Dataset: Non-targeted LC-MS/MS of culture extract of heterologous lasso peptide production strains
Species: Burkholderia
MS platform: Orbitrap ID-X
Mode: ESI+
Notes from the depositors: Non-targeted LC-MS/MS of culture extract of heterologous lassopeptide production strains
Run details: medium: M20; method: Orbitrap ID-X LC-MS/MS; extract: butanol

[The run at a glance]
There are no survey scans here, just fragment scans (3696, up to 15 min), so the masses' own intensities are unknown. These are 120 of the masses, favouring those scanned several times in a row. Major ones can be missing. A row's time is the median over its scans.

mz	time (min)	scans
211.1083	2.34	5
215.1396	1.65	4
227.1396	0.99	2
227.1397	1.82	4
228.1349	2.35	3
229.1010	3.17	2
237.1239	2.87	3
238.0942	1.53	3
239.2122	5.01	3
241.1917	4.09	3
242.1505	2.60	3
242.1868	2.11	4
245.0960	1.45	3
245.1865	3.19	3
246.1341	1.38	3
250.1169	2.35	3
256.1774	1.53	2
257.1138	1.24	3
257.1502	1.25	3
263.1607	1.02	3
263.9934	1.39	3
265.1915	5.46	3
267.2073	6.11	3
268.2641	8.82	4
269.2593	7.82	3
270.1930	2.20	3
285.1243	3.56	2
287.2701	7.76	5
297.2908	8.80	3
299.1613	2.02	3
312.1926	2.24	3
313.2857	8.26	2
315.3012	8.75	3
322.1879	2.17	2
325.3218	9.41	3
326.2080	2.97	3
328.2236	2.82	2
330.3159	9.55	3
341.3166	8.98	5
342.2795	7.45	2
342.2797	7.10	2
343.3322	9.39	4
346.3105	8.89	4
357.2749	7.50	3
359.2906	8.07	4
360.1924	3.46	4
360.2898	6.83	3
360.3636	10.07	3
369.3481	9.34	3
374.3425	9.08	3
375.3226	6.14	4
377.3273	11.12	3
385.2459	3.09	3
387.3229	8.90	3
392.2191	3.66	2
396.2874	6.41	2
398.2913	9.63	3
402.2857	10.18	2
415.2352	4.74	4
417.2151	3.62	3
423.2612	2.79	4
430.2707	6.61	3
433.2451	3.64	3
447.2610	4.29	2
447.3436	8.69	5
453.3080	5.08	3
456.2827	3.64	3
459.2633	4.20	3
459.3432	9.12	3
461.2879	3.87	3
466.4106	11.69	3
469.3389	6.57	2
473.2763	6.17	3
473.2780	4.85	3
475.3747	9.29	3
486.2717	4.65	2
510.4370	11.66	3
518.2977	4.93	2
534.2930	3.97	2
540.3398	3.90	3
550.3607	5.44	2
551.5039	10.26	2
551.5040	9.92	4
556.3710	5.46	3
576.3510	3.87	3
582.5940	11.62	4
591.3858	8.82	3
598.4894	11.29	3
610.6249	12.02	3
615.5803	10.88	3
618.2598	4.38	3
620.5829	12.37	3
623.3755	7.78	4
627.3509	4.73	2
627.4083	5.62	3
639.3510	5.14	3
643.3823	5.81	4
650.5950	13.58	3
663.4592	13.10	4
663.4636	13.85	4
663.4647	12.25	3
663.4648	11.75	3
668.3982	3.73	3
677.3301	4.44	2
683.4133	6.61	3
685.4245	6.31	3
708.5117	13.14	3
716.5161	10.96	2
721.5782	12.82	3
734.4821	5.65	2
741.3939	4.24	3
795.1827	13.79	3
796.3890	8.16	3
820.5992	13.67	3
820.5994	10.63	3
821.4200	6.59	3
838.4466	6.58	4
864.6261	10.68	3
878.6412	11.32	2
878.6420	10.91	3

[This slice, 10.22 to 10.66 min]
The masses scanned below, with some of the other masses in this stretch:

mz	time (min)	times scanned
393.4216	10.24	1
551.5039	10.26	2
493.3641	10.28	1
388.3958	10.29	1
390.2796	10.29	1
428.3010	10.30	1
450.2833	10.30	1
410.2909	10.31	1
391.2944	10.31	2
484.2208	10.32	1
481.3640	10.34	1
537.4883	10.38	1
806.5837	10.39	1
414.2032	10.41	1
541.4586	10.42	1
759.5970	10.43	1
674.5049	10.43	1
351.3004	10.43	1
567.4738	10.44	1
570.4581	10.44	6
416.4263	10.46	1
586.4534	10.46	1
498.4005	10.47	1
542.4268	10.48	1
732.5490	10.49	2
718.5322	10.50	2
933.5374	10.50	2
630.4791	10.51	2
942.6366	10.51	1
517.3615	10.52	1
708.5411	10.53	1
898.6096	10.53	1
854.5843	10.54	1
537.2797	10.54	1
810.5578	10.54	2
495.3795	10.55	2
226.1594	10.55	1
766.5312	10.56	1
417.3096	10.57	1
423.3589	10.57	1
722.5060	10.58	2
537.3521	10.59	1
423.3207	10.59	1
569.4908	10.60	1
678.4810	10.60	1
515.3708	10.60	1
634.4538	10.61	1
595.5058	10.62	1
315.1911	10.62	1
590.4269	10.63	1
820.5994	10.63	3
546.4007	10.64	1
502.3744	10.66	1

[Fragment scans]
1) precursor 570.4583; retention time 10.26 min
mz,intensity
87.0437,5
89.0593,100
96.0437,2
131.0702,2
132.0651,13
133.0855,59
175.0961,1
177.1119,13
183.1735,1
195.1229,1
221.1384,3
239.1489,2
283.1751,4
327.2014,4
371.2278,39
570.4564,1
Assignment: Fragment formulas: 371.2278 C16H35O9+, 327.2014 C14H31O8+, 177.1119 C8H17O4+, 133.0855 C6H13O3+, 89.0593 C4H9O2+, 87.0437 C4H7O2+. Ion C29H64NO9+, likely [M+NH4]+ of C29H60O9; structure open. Class: Organooxygen compounds.
Structure candidates for C29H60O9 [M+NH4]+, most likely first: CCCCCCCCCCCC(C)OCCOCCOCCOCCOCCOCCOCCOCCO 0.26 | CCCCCCCCCCCCCOCCOCCOCCOCCOCCOCCOCCOCCO 0.14 | CCCCCCCCCCC(CC)OCCOCCOCCOCCOCCOCCOCCOCCO (in silico) 0.04 | CCCCCCC(CCCCCC)OCCOCCOCCOCCOCCOCCOCCOCCO (in silico) 0.03 | none of these 0.53

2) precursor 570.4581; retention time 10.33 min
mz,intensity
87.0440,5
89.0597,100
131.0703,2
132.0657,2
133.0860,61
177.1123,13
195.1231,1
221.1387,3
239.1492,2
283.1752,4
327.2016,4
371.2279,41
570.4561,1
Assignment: Fragments: 133.0860 C6H13O3+, 89.0597 C4H9O2+. Ion C29H64NO9+, likely [M+NH4]+ of C29H60O9; structure open. Class: Organooxygen compounds.
Structure candidates for C29H60O9 [M+NH4]+, most likely first: CCCCCCCCCCCC(C)OCCOCCOCCOCCOCCOCCOCCOCCO 0.26 | CCCCCCCCCCCCCOCCOCCOCCOCCOCCOCCOCCOCCO 0.14 | CCCCCCCCCCC(CC)OCCOCCOCCOCCOCCOCCOCCOCCO (in silico) 0.04 | CCCCCCC(CCCCCC)OCCOCCOCCOCCOCCOCCOCCOCCO (in silico) 0.03 | none of these 0.53

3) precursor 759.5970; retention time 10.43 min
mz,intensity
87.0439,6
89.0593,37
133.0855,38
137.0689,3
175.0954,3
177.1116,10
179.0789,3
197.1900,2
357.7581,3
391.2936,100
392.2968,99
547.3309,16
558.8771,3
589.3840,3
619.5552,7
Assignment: Low-mass fragments fit 89.0593 C4H9O2+, 87.0439 C4H7O2+. Commonly read as 89.0593 (polyethylene glycol unit), though other structures fit. No formula scored well. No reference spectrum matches.

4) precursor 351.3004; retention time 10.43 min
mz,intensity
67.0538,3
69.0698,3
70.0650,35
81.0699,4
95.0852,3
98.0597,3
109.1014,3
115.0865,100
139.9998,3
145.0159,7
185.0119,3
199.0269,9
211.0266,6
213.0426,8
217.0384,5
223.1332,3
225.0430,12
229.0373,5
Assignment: Peaks explained: 115.0865 C5H11N2O+, 70.0650 C4H8N+. Ion C21H39N2O2+, likely [M+H]+ of C21H38N2O2; structure open.
Structure candidates for C21H38N2O2 [M+H]+, most likely first: CCCCCCC=CCCCCCCCC(=O)NC1CCCNC1=O (in silico) 0.10 | none of these 0.90

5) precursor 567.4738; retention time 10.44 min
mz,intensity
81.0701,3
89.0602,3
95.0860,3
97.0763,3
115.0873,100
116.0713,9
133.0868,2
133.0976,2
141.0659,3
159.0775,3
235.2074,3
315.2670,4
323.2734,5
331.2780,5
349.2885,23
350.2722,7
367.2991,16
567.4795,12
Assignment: Tentatively CCCCCCC=CC(CCCCCCC(=O)NC(CCCN)C(=O)O)OC(=O)CCCCCCCCCCC or a related isomer (C33H62N2O5, [M+H]+). Class: Carboxylic acids and derivatives.
Structure candidates for C33H62N2O5 [M+H]+, most likely first: CCCCCCC=CC(CCCCCCC(=O)NC(CCCN)C(=O)O)OC(=O)CCCCCCCCCCC 0.40 | CCCCCCCC=CC(CCCCCCC(=O)NC(CCCN)C(=O)O)OC(=O)CCCCCCCCCC 0.03 | none of these 0.57

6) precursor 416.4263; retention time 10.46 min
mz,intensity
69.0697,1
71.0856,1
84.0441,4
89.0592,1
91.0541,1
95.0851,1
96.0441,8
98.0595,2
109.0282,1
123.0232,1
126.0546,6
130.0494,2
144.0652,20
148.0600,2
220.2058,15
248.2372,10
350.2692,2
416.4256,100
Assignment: Fragments: 248.2372 C17H30N+, 220.2058 C15H26N+. Best ion formula, uncertain: C29H54N+.

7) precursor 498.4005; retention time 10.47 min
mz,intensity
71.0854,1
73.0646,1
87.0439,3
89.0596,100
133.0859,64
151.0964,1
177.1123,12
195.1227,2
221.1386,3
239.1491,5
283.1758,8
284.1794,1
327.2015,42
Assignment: Fragments: 327.2015 C14H31O8+, 177.1123 C8H17O4+, 133.0859 C6H13O3+, 89.0596 C4H9O2+. Tentatively CCCCCCCCCCCOCCOCCOCCOCCOCCOCCOCCO or a related isomer (C25H52O8, [M+NH4]+). Class: Organooxygen compounds.

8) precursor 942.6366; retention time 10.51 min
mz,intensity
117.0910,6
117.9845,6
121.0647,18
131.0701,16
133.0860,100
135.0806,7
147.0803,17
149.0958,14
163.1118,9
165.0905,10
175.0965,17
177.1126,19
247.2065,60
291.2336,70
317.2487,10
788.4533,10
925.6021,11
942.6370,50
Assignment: Fragments: 247.2065 C17H27O+, 133.0860 C6H13O3+. Tentatively CCCCCCCCCc1ccc(OCCOCCOCCOCCOCCOCCOCCOCCOCCOCCOCCOCCOCCOCCOCCOCCO)cc1 or a related isomer (C47H88O17, [M+NH4]+).
Structure candidates for C47H88O17 [M+NH4]+, most likely first: CCCCCCCCCc1ccc(OCCOCCOCCOCCOCCOCCOCCOCCOCCOCCOCCOCCOCCOCCOCCOCCO)cc1 0.19 | CCCCCC(C)(CC)c1ccc(OCCOCCOCCOCCOCCOCCOCCOCCOCCOCCOCCOCCOCCOCCOCCOCCO)cc1 0.05 | CCCCCCC(C)(C)c1ccc(OCCOCCOCCOCCOCCOCCOCCOCCOCCOCCOCCOCCOCCOCCOCCOCCO)cc1 0.04 | CCCC(C)(CC(C)C)c1ccc(OCCOCCOCCOCCOCCOCCOCCOCCOCCOCCOCCOCCOCCOCCOCCOCCO)cc1 0.03 | none of these 0.69

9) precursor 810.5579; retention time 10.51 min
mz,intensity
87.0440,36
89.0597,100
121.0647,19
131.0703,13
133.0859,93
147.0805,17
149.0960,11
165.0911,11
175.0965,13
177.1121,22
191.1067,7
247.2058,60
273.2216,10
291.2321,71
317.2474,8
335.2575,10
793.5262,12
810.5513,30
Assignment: Assigned ions: 291.2321 C19H31O2+, 247.2058 C17H27O+, 133.0859 C6H13O3+, 89.0597 C4H9O2+. Tentatively CCCCCCCCCc1ccc(OCCOCCOCCOCCOCCOCCOCCOCCOCCOCCOCCOCCOCCO)cc1 or a related isomer (C41H76O14, [M+NH4]+). Class: Phenol ethers.
Structure candidates for C41H76O14 [M+NH4]+, most likely first: CCCCCCCCCc1ccc(OCCOCCOCCOCCOCCOCCOCCOCCOCCOCCOCCOCCOCCO)cc1 0.38 | CCC(C)CCC(CC)c1ccc(OCCOCCOCCOCCOCCOCCOCCOCCOCCOCCOCCOCCOCCO)cc1 0.06 | CCCCCCC(C)(C)c1ccc(OCCOCCOCCOCCOCCOCCOCCOCCOCCOCCOCCOCCOCCO)cc1 0.05 | CCCCCC(C)(CC)c1ccc(OCCOCCOCCOCCOCCOCCOCCOCCOCCOCCOCCOCCOCCO)cc1 0.04 | none of these 0.47

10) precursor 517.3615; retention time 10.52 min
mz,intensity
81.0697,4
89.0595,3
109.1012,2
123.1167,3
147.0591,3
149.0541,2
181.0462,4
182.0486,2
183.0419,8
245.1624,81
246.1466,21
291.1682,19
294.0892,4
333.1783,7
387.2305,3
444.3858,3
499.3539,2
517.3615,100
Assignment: Peaks explained: 333.1783 C16H26N2NaO4+, 291.1682 C14H24N2NaO3+, 246.1466 C13H21NNaO2+, 245.1624 C13H22N2NaO+, 181.0462 C7H10NaO4+, 81.0697 C6H9+. Best ion formula, uncertain: C28H50N2NaO5+.

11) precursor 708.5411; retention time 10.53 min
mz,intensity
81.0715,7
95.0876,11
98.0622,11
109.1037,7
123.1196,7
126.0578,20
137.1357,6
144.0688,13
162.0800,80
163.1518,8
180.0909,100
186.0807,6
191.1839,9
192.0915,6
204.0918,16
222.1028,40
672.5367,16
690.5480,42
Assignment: Ion formula C41H74NO8+; adduct and structure open. Some main peaks are unassigned, so the spectrum may be mixed.

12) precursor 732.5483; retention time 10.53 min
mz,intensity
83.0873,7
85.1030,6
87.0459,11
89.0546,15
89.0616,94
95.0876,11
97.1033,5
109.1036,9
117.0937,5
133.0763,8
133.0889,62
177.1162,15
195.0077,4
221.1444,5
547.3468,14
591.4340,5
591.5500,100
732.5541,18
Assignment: Best ion formula, uncertain: C36H78NO13+. A better scan would help confirm this.

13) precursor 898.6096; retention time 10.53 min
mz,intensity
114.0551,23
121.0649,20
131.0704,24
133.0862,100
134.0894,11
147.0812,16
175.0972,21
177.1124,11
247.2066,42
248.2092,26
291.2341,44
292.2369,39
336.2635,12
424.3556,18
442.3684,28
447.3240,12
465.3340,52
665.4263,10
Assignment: Best ion formula, uncertain: C45H88NO16+. A better scan would help confirm this.

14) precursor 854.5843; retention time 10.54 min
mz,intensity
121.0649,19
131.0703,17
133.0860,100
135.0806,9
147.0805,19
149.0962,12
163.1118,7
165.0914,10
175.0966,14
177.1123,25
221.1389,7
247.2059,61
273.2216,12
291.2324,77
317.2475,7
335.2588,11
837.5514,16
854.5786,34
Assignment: Assigned product ions: 291.2324 C19H31O2+, 133.0860 C6H13O3+. Tentatively CCCCCCCCCc1ccc(OCCOCCOCCOCCOCCOCCOCCOCCOCCOCCOCCOCCOCCOCCO)cc1 or a related isomer (C43H80O15, [M+NH4]+). Class: Phenol ethers.
Structure candidates for C43H80O15 [M+NH4]+, most likely first: CCCCCCCCCc1ccc(OCCOCCOCCOCCOCCOCCOCCOCCOCCOCCOCCOCCOCCOCCO)cc1 0.23 | CCC(C)CCC(CC)c1ccc(OCCOCCOCCOCCOCCOCCOCCOCCOCCOCCOCCOCCOCCOCCO)cc1 0.04 | CCCCCCC(C)(C)c1ccc(OCCOCCOCCOCCOCCOCCOCCOCCOCCOCCOCCOCCOCCOCCO)cc1 0.03 | none of these 0.70

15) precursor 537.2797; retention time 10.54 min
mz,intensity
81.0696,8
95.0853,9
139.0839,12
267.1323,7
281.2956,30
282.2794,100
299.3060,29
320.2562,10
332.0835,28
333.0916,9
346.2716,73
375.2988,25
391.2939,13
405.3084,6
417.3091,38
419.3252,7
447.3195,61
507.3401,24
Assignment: Low-mass fragments fit 95.0853 C7H11+, 81.0696 C6H9+. No formula scored well. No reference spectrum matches.

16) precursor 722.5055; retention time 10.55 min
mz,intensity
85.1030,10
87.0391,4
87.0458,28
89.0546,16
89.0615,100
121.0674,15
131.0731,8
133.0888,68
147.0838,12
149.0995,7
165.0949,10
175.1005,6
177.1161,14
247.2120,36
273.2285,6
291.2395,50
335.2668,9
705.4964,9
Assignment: Ion formula C37H72NO12+; adduct and structure open. A better scan would help confirm this. Some main peaks are unassigned, so the spectrum may be mixed.

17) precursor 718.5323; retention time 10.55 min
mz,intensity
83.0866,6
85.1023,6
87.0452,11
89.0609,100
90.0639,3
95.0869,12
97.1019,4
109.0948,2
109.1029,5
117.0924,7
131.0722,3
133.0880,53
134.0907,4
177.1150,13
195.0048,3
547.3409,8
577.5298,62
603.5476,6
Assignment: Best ion formula, uncertain: C35H76NO13+.

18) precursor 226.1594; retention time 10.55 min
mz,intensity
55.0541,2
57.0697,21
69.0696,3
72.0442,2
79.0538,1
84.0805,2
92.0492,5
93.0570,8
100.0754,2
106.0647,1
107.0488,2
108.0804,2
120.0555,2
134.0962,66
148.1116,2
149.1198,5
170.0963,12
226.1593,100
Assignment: Fragments: 134.0962 C9H12N+, 57.0697 C4H9+. Ion formula C16H20N+; adduct and structure open. Class: Benzene and substituted derivatives.

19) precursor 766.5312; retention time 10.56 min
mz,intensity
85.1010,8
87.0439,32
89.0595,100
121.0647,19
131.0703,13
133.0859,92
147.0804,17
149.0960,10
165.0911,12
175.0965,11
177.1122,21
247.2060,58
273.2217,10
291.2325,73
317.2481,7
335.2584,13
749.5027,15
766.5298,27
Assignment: Losses from the precursor: NH3 to 749.5027. Peaks explained: 291.2325 C19H31O2+, 247.2060 C17H27O+, 133.0859 C6H13O3+, 89.0595 C4H9O2+. Tentatively CCCCCCCCCc1ccc(OCCOCCOCCOCCOCCOCCOCCOCCOCCOCCOCCOCCO)cc1 or a related isomer (C39H72O13, [M+NH4]+).
Structure candidates for C39H72O13 [M+NH4]+, most likely first: CCCCCCCCCc1ccc(OCCOCCOCCOCCOCCOCCOCCOCCOCCOCCOCCOCCO)cc1 0.33 | CCCCCCC(C)(C)c1ccc(OCCOCCOCCOCCOCCOCCOCCOCCOCCOCCOCCOCCO)cc1 0.04 | none of these 0.63

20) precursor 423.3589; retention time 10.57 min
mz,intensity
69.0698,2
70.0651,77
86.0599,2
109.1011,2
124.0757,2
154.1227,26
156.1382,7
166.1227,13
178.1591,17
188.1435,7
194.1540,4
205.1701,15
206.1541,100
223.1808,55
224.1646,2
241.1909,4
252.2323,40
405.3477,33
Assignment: Peaks explained: 405.3477 C25H45N2O2+, 252.2323 C16H30NO+, 223.1808 C13H23N2O+, 206.1541 C13H20NO+, 154.1227 C9H16NO+, 70.0651 C4H8N+. Ion formula C25H47N2O3+; adduct and structure open.

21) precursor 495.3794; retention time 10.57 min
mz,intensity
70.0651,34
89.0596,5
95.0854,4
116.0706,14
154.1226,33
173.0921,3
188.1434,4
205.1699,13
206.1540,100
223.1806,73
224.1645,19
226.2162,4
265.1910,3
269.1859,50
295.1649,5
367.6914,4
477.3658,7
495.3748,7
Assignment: Fragments: 269.1859 C14H25N2O3+, 223.1806 C13H23N2O+, 206.1540 C13H20NO+, 70.0651 C4H8N+. Ion C28H51N2O5+, likely [M+H]+ of C28H50N2O5; structure open. Class: Carboxylic acids and derivatives.

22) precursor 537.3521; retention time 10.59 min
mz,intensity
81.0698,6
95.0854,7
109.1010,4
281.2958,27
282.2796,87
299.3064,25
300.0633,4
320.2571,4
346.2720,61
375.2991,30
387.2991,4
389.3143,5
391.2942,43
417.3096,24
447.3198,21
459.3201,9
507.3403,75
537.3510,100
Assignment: Losses from the precursor: CH2O to 507.3403, C6H10O4 to 391.2942, C6H10O5 to 375.2991. Best ion formula, uncertain: C27H50N2NaO7+. Another ion of the same compound would help confirm this.

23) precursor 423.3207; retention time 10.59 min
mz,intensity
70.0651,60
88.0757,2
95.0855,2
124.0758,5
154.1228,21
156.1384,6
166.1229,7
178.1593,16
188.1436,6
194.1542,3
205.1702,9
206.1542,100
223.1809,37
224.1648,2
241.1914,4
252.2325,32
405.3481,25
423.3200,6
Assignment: Low-mass fragments fit 166.1229 C10H16NO+, 156.1384 C9H18NO+, 154.1228 C9H16NO+, 124.0758 C7H10NO+, 70.0651 C4H8N+. Commonly read as 70.0651 (proline immonium), though other structures fit. Candidate ion formulas, none certain: C24H43N2O4+ 0.29. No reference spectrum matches.

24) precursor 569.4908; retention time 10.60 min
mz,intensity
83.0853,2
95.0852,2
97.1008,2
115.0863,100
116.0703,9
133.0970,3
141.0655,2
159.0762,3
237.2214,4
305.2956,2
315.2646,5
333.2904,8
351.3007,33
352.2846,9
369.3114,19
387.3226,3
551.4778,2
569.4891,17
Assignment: Peaks explained: 369.3114 C21H41N2O3+, 352.2846 C21H38NO3+, 351.3007 C21H39N2O2+, 115.0863 C5H11N2O+. Tentatively 5-amino-2-(8-dodecanoyloxyhexadecanoylamino)pentanoic acid, CCCCCCCCCCCC(=O)OC(CCCCCCCC)CCCCCCC(=O)NC(CCCN)C(=O)O or a related isomer (C33H64N2O5, [M+H]+). Class: Carboxylic acids and derivatives.
Structure candidates for C33H64N2O5 [M+H]+, most likely first: 5-amino-2-(8-dodecanoyloxyhexadecanoylamino)pentanoic acid, CCCCCCCCCCCC(=O)OC(CCCCCCCC)CCCCCCC(=O)NC(CCCN)C(=O)O 0.18 | CCCCCCCCCCCCCC(CC(=O)NC(CCCN)C(=O)O)OC(=O)CCCCCCCCCCC (in silico) 0.09 | none of these 0.73

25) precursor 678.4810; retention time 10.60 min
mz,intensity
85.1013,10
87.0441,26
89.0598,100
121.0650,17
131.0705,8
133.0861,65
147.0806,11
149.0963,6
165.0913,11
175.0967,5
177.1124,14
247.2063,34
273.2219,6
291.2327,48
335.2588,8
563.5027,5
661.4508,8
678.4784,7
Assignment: Tentatively CCCCCCCCCc1ccc(OCCOCCOCCOCCOCCOCCOCCOCCOCCOCCO)cc1 or a related isomer (C35H64O11, [M+NH4]+). Class: Phenol ethers.
Structure candidates for C35H64O11 [M+NH4]+, most likely first: CCCCCCCCCc1ccc(OCCOCCOCCOCCOCCOCCOCCOCCOCCOCCO)cc1 0.18 | CCCCCCC(C)(C)c1ccc(OCCOCCOCCOCCOCCOCCOCCOCCOCCOCCO)cc1 0.14 | CC(C)CC(C)CC(C)c1ccc(OCCOCCOCCOCCOCCOCCOCCOCCOCCOCCO)cc1 0.06 | none of these 0.62

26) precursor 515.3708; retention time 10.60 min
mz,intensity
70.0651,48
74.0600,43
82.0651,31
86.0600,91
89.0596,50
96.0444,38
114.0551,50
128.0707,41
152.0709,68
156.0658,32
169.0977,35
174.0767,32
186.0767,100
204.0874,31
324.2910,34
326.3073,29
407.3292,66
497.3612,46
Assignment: Assigned ions: 186.0767 C8H12NO4+, 152.0709 C8H10NO2+, 114.0551 C5H8NO2+, 86.0600 C4H8NO+. Best ion formula, uncertain: C27H51N2O7+.

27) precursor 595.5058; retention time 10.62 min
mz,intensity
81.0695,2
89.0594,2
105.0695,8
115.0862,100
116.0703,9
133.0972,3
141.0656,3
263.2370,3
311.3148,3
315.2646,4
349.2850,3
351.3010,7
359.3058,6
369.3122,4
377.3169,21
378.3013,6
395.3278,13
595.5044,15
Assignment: Peaks explained: 395.3278 C23H43N2O3+, 377.3169 C23H41N2O2+, 116.0703 C5H10NO2+, 115.0862 C5H11N2O+. Tentatively CCCCCCCCC=CC(CCCCCCC(=O)NC(CCCN)C(=O)O)OC(=O)CCCCCCCCCCC or a related isomer (C35H66N2O5, [M+H]+). Class: Carboxylic acids and derivatives.
Structure candidates for C35H66N2O5 [M+H]+, most likely first: CCCCCCCCC=CC(CCCCCCC(=O)NC(CCCN)C(=O)O)OC(=O)CCCCCCCCCCC 0.20 | none of these 0.80

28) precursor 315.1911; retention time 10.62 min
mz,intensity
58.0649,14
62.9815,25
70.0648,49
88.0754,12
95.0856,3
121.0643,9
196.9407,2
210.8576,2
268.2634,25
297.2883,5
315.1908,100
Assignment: Low-mass fragments fit 95.0856 C7H11+, 88.0754 C4H10NO+, 70.0648 C4H8N+, 58.0649 C3H8N+. Commonly read as 70.0648 (proline immonium), though other structures fit. No formula scored well. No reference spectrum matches.

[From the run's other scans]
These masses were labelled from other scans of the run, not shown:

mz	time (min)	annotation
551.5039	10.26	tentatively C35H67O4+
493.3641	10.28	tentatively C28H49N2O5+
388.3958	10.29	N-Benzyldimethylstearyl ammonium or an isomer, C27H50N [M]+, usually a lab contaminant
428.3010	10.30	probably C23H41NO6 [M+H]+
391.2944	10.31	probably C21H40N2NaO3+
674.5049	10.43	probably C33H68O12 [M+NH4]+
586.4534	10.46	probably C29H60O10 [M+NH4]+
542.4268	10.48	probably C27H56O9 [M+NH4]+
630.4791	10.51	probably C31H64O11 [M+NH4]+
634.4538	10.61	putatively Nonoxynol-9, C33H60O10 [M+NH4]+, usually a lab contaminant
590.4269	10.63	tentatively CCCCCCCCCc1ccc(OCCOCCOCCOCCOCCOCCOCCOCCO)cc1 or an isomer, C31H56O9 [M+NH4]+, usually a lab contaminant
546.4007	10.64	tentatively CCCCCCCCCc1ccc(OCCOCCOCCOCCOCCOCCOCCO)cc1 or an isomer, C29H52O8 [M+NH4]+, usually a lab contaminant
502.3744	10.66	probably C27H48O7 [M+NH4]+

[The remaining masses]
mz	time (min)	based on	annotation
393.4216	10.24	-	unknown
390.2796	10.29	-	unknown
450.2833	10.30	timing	probably [M+Na]+ of the molecule that gives 428.3010 (C23H41NO6)
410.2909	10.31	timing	probably [M+H-H2O]+ of the molecule that gives 428.3010 (C23H41NO6)
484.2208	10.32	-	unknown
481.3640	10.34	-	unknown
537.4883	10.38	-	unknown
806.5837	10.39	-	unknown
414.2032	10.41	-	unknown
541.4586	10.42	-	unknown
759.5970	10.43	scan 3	unknown
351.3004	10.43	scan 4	probably C21H38N2O2 [M+H]+
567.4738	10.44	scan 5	tentatively CCCCCCC=CC(CCCCCCC(=O)NC(CCCN)C(=O)O)OC(=O)CCCCCCCCCCC or an isomer, C33H62N2O5 [M+H]+
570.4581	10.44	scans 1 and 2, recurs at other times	probably C29H60O9 [M+NH4]+ (perhaps background, or a peak's tail)
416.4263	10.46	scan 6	tentatively C29H54N+
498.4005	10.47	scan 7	tentatively CCCCCCCCCCCOCCOCCOCCOCCOCCOCCOCCO or an isomer, C25H52O8 [M+NH4]+, usually a lab contaminant
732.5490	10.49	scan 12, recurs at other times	tentatively C36H78NO13+ (perhaps background, or a peak's tail)
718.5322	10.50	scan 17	tentatively C35H76NO13+
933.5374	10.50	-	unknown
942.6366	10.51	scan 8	tentatively CCCCCCCCCc1ccc(OCCOCCOCCOCCOCCOCCOCCOCCOCCOCCOCCOCCOCCOCCOCCOCCO)cc1 or an isomer, C47H88O17 [M+NH4]+, usually a lab contaminant
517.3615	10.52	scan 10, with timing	probably [M+Na]+ of the molecule that gives 495.3795 (C28H50N2O5)
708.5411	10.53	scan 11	probably C41H74NO8+ (the spectrum may be mixed)
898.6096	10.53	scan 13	tentatively C45H88NO16+
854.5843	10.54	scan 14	tentatively CCCCCCCCCc1ccc(OCCOCCOCCOCCOCCOCCOCCOCCOCCOCCOCCOCCOCCOCCO)cc1 or an isomer, C43H80O15 [M+NH4]+, usually a lab contaminant
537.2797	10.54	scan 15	unknown
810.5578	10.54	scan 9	tentatively CCCCCCCCCc1ccc(OCCOCCOCCOCCOCCOCCOCCOCCOCCOCCOCCOCCOCCO)cc1 or an isomer, C41H76O14 [M+NH4]+, usually a lab contaminant
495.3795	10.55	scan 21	probably C28H50N2O5 [M+H]+
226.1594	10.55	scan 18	C16H20N+
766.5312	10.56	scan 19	tentatively CCCCCCCCCc1ccc(OCCOCCOCCOCCOCCOCCOCCOCCOCCOCCOCCOCCO)cc1 or an isomer, C39H72O13 [M+NH4]+, usually a lab contaminant
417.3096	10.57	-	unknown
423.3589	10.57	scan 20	C25H47N2O3+
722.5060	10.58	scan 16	probably C37H72NO12+ (the spectrum may be mixed), in a PEG-type series, so probably a contaminant
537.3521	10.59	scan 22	tentatively C27H50N2NaO7+
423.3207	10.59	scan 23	unknown
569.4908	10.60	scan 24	tentatively 5-amino-2-(8-dodecanoyloxyhexadecanoylamino)pentanoic acid or an isomer, C33H64N2O5 [M+H]+
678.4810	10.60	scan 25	tentatively CCCCCCCCCc1ccc(OCCOCCOCCOCCOCCOCCOCCOCCOCCOCCO)cc1 or an isomer, C35H64O11 [M+NH4]+, usually a lab contaminant
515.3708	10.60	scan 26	tentatively C27H51N2O7+
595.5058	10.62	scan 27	tentatively CCCCCCCCC=CC(CCCCCCC(=O)NC(CCCN)C(=O)O)OC(=O)CCCCCCCCCCC or an isomer, C35H66N2O5 [M+H]+
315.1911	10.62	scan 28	unknown
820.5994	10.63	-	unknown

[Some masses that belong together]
- At 10.30 min, 3 masses probably come from one molecule, C23H41NO6: 428.3010 [M+H]+, 450.2833 [M+Na]+ and 410.2909 [M+H-H2O]+.
- At 10.55 min, 2 masses probably come from one molecule, C28H50N2O5: 495.3795 [M+H]+ and 517.3615 [M+Na]+.